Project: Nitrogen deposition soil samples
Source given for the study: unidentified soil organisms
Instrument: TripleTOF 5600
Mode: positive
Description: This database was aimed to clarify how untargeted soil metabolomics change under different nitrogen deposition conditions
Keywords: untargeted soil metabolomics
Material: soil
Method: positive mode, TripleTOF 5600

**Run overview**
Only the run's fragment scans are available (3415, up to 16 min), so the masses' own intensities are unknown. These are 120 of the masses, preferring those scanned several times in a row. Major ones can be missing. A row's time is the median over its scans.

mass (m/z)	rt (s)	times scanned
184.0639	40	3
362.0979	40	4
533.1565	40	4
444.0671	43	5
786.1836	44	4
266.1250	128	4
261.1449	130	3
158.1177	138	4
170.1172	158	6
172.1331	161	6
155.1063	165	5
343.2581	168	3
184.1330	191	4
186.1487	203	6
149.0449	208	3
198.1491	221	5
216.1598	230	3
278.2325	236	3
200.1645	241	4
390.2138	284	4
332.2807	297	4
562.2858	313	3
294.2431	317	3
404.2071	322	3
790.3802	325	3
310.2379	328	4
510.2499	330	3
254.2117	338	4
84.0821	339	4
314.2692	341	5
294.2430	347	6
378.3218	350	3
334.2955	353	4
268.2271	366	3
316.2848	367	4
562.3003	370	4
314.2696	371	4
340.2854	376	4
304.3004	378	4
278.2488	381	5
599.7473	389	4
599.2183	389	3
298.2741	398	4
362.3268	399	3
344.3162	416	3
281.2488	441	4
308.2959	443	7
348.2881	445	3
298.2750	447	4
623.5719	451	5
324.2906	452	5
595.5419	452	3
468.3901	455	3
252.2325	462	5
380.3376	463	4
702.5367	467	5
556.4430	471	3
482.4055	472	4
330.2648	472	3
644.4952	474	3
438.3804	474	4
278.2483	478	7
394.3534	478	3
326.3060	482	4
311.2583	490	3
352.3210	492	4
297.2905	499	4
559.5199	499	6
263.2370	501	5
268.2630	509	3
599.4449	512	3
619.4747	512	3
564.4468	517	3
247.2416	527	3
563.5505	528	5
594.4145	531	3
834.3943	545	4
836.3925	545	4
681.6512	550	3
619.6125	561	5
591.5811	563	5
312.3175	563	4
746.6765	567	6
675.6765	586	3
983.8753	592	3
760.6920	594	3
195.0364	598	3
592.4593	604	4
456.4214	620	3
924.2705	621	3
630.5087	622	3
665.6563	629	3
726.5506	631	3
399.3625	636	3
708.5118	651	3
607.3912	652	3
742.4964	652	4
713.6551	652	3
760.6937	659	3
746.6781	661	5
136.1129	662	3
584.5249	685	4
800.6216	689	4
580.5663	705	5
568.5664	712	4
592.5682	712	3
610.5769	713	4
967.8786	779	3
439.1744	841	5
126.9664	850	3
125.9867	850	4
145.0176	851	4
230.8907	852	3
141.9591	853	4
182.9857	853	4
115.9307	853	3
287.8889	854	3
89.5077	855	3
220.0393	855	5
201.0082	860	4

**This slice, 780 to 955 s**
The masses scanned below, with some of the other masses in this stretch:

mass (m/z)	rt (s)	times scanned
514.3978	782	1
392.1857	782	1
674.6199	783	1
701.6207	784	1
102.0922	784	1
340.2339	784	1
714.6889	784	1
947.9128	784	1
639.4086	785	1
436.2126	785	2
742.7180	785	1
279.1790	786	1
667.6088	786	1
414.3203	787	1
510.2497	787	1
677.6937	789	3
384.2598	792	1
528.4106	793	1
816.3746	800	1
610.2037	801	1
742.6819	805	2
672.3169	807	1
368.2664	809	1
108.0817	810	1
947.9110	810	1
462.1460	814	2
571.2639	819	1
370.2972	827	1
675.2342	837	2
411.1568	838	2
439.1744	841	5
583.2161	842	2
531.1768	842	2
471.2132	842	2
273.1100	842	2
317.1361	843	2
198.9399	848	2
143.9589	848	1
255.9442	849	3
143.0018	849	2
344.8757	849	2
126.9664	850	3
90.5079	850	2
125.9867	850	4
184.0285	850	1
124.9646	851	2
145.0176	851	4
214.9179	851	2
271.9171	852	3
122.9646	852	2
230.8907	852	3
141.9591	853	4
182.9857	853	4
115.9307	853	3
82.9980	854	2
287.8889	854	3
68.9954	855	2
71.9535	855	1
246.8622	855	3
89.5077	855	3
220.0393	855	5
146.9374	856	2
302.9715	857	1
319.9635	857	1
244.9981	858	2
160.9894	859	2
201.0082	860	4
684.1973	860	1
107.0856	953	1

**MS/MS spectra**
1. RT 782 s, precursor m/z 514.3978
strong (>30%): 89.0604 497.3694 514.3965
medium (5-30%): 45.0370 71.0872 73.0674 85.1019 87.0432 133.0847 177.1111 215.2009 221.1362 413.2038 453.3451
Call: Tentative composition C25H56NO9+. (p = 0.58).
Chance of each structure for C25H52O9 [M+NH4]+: CCCCCCCCCOCCOCCOCCOCCOCCOCCOCCOCCO: 18%; something else: 82%
Peak formulas, by exact mass: 514.3965: precursor; 497.3694: C25H53O9+ (NH3 lost); 453.3451: C23H49O8+ (C2H7NO lost); 215.2009: C13H27O2+; 177.1111: C8H17O4+; 89.0604: C4H9O2+; 87.0432: C4H7O2+; 85.1019: C6H13+; 71.0872: C5H11+

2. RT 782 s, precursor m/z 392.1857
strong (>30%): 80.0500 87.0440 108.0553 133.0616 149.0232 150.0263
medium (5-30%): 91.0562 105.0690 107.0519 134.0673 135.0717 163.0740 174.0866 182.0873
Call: By mass alone: 174.0866 C6H12N3O3+, 87.0440 C4H7O2+, 80.0500 C5H6N+. Candidate ion formulas, none certain: C16H30N3O6S+ 0.11. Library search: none.

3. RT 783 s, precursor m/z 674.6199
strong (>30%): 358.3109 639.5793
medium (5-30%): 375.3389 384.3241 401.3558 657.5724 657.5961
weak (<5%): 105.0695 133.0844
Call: Mass differences fit NH3 to 657.5961, H2O + NH3 to 639.5793. Candidate ion formulas, none certain: C42H80N3O3+ 0.60. If C42H80N3O3+: fragment formulas: 657.5961 C42H77N2O3+, 639.5793 C42H75N2O2+, 401.3558 C26H45N2O+, 384.3241 C21H42N3O3+, 375.3389 C24H43N2O+, 358.3109 C24H40NO+. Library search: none.

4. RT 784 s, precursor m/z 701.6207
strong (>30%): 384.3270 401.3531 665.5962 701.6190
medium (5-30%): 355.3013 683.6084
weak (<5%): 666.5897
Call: [M+H]+ of C44H80N2O4; a weak lead is CCCCCCC(O)CCCCCCCCCCC(=O)NCc1cccc(CNC(=O)CCCCCCCCCCC(O)CCCCCC)c1 or something close to it. (p = 0.55). Class: Fatty Acyls.
Peak formulas, by exact mass: 701.6190: precursor; 683.6084: C44H79N2O3+ (H2O lost); 665.5962: C44H77N2O2+ (2 H2O lost); 401.3531: C26H45N2O+; 384.3270: C26H42NO+; 355.3013: C25H39O+

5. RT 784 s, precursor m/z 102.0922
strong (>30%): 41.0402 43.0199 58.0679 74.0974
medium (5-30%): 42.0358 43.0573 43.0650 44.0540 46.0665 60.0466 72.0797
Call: Composition C5H12NO+; not identified further. Much of the strong signal is not assigned to this ion.

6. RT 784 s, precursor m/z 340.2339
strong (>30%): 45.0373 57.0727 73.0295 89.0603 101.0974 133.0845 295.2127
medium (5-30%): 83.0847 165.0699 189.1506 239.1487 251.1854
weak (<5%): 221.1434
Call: Ion C15H34NO7+, likely [M+NH4]+ of C15H30O7; structure open. (p = 0.91).
Chance of each structure for C15H30O7 [M+NH4]+: CCCCOCCOCCOCCOCCOCCOC=O (in silico): 23%; something else: 77%
Peak formulas, by exact mass: 295.2127: C14H31O6+ (CH3NO lost); 251.1854: C12H27O5+ (C3H7NO2 lost); 239.1487: C10H23O6+ (C5H11NO lost); 189.1506: C10H21O3+ (C5H13NO4 lost); 101.0974: C6H13O+; 89.0603: C4H9O2+; 83.0847: C6H11+; 73.0295: C3H5O2+

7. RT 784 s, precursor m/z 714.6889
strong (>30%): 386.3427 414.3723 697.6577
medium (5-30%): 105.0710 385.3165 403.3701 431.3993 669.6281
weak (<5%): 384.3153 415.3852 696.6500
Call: Ion C46H88N3O2+, likely [M+NH4]+ of C46H84N2O2; structure open. (p = 0.73).
Chance of each structure for C46H84N2O2 [M+NH4]+: CCCCCCCCCCCCCCCCCCCC(=O)NCc1cccc(CNC(=O)CCCCCCCCCCCCCCCCC)c1 (in silico): 16%; something else: 84%
Peak formulas, by exact mass: 697.6577: C46H85N2O2+ (NH3 lost); 669.6281: C44H81N2O2+ (C2H7N lost); 431.3993: C28H51N2O+; 414.3723: C28H48NO+; 403.3701: C26H47N2O+; 386.3427: C26H44NO+; 105.0710: C8H9+

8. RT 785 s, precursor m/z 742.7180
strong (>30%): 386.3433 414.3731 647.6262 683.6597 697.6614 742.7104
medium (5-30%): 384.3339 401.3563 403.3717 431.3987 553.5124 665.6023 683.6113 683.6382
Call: Mass differences fit C2H7N to 697.6614. Candidate ion formulas, none certain: C48H92N3O2+ 0.47. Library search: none.

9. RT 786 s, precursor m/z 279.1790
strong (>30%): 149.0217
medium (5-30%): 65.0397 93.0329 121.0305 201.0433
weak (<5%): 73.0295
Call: Tentative composition C13H27O6+. Much of the strong signal is not assigned to this ion.

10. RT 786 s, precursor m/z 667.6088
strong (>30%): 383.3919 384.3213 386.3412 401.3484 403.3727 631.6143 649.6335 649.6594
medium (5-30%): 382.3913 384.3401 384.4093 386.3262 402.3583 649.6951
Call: No confident formula. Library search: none.

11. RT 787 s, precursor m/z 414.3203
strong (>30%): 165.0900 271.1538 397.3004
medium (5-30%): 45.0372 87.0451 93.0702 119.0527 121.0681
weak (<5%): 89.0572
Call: [M+NH4]+ of C23H40O5; a weak lead is CCCCCCC(C)(C)c1ccc(OCCOCCOCCOCCO)cc1 or something close to it. (p = 0.50).
Chance of each structure for C23H40O5 [M+NH4]+: CCCCCCC(C)(C)c1ccc(OCCOCCOCCOCCO)cc1: 23%; nonoxynol 4, CCCCCCCCCc1ccc(OCCOCCOCCOCCO)cc1: 10%; something else: 67%
Peak formulas, by exact mass: 271.1538: C14H23O5+ (C9H21N lost); 165.0900: C10H13O2+; 93.0702: C7H9+; 87.0451: C4H7O2+

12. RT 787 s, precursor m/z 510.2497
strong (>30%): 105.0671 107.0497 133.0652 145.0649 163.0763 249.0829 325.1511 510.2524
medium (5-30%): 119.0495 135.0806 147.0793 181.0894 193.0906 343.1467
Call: Composition C29H36NO7+; not identified further. (p = 0.98). Class: Benzene and substituted derivatives.
Peak formulas, by exact mass: 510.2524: precursor; 163.0763: C10H11O2+; 145.0649: C10H9O+; 135.0806: C9H11O+; 133.0652: C9H9O+; 119.0495: C8H7O+; 107.0497: C7H7O+

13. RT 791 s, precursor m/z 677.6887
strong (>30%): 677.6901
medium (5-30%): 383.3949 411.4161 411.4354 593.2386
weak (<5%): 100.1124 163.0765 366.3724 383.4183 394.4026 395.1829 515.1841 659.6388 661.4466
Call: Tentative composition C44H89N2O2+. A better scan would help confirm this.

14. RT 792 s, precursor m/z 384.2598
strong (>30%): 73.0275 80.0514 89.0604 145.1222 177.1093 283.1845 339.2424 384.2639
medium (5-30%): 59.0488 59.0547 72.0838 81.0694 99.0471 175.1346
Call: Tentative composition C17H38NO8+.

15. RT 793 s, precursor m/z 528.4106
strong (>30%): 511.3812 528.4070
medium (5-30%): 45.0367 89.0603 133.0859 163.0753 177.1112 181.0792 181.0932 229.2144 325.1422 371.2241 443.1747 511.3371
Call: [M+NH4]+ of C26H54O9; a weak lead is CCCCCCCCCCOCCOCCOCCOCCOCCOCCOCCOCCO or something close to it. (p = 0.68).
Peak formulas, by exact mass: 528.4070: precursor; 511.3812: C26H55O9+ (NH3 lost); 177.1112: C8H17O4+; 163.0753: C10H11O2+; 133.0859: C6H13O3+; 89.0603: C4H9O2+

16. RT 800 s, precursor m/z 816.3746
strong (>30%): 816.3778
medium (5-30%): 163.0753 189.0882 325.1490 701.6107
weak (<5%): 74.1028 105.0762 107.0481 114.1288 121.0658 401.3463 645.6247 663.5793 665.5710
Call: By mass alone: 114.1288 C7H16N+. No confident formula. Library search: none.

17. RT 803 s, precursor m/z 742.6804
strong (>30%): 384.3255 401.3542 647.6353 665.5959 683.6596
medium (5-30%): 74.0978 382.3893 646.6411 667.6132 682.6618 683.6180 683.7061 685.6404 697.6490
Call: Mass differences fit C2H4O2 to 682.6618. By mass alone: 74.0978 C4H12N+. No confident formula. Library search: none.

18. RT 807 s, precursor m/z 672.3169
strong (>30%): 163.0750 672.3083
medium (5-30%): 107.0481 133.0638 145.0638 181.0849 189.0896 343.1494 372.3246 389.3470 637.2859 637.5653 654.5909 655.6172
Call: No confident formula. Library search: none.

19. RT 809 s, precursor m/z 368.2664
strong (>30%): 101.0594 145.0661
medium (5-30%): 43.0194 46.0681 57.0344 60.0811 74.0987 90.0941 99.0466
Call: By mass alone: 60.0811 C3H10N+, 57.0344 C3H5O+, 43.0194 C2H3O+. Candidate ion formulas, none certain: C17H38NO7+ 0.16. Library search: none.

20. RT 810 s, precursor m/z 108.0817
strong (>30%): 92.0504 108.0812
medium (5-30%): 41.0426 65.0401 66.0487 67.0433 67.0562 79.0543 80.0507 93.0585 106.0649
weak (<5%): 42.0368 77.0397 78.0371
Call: Composition C7H10N+; not identified further. (p = 0.99).
Peak formulas, by exact mass: 108.0812: precursor; 92.0504: C6H6N+ (CH4 lost); 80.0507: C5H6N+ (C2H4 lost); 79.0543: C6H7+ (CH3N lost); 77.0397: C6H5+ (CH5N lost); 65.0401: C5H5+ (C2H5N lost)

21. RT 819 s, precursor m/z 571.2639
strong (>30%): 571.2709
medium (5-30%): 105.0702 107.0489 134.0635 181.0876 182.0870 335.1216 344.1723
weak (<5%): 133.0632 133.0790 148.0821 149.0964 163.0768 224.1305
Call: By mass alone: 105.0702 C8H9+. No confident formula. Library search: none.

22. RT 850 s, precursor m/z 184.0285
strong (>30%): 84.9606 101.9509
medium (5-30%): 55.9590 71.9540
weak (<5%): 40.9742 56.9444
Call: Reads as inorganic or metal-containing ion. (p = 0.80)

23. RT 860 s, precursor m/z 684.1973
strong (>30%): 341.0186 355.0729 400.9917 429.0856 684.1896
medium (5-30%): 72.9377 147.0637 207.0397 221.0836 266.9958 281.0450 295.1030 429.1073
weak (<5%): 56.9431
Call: Reads as siloxane background ion. (p = 0.95)

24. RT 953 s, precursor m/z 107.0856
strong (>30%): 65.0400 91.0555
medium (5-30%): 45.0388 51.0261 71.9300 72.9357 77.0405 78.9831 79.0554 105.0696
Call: Composition C8H11+; not identified further. (p = 1.00).
Peak formulas, by exact mass: 91.0555: C7H7+ (CH4 lost); 79.0554: C6H7+ (C2H4 lost); 65.0400: C5H5+ (C3H6 lost)

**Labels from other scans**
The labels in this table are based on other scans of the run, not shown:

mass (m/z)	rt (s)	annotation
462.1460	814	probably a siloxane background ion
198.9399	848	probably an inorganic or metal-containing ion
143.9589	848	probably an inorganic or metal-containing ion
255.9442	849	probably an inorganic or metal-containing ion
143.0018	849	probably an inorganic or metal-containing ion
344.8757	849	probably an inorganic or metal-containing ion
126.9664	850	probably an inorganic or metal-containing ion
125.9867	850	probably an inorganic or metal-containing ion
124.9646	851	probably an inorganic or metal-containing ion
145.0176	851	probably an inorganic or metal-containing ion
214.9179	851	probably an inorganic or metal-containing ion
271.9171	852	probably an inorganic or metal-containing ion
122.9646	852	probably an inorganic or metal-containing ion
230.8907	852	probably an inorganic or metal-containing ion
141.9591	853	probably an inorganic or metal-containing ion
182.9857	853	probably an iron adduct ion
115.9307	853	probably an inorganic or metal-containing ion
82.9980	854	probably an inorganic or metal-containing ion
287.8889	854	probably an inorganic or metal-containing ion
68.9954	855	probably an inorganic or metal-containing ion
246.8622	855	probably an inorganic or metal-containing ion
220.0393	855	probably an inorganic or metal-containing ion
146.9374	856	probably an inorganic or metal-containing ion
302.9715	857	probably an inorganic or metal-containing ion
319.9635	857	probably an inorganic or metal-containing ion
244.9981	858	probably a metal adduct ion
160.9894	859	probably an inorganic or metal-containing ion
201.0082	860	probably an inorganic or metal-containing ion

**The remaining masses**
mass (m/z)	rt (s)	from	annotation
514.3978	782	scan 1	tentatively C25H56NO9+
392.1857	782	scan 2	not assigned
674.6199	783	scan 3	not assigned
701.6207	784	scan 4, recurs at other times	tentatively CCCCCCC(O)CCCCCCCCCCC(=O)NCc1cccc(CNC(=O)CCCCCCCCCCC(O)CCCCCC)c1 or an isomer, C44H80N2O4 [M+H]+, usually a lab contaminant (perhaps background, or a peak's tail)
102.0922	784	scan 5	probably C5H12NO+ (the spectrum may be mixed)
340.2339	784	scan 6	probably C15H30O7 [M+NH4]+
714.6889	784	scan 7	probably C46H84N2O2 [M+NH4]+
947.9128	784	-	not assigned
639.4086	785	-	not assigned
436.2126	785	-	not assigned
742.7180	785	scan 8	not assigned
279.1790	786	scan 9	tentatively C13H27O6+ (the spectrum may be mixed)
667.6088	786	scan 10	not assigned
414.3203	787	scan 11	tentatively CCCCCCC(C)(C)c1ccc(OCCOCCOCCOCCO)cc1 or an isomer, C23H40O5 [M+NH4]+, usually a lab contaminant
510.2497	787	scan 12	C29H36NO7+
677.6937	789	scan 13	tentatively C44H89N2O2+
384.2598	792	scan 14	tentatively C17H38NO8+
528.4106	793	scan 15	tentatively CCCCCCCCCCOCCOCCOCCOCCOCCOCCOCCOCCO or an isomer, C26H54O9 [M+NH4]+, usually a lab contaminant
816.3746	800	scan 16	not assigned
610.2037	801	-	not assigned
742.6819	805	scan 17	not assigned
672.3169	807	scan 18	not assigned
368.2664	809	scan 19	not assigned
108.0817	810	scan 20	C7H10N+
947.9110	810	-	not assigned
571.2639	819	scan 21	not assigned
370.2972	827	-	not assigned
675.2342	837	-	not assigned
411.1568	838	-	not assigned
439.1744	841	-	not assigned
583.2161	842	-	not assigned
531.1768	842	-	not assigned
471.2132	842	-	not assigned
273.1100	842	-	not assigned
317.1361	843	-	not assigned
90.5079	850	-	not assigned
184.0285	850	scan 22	probably an inorganic or metal-containing ion
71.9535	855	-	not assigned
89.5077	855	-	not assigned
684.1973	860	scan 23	probably a siloxane background ion
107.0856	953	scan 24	C8H11+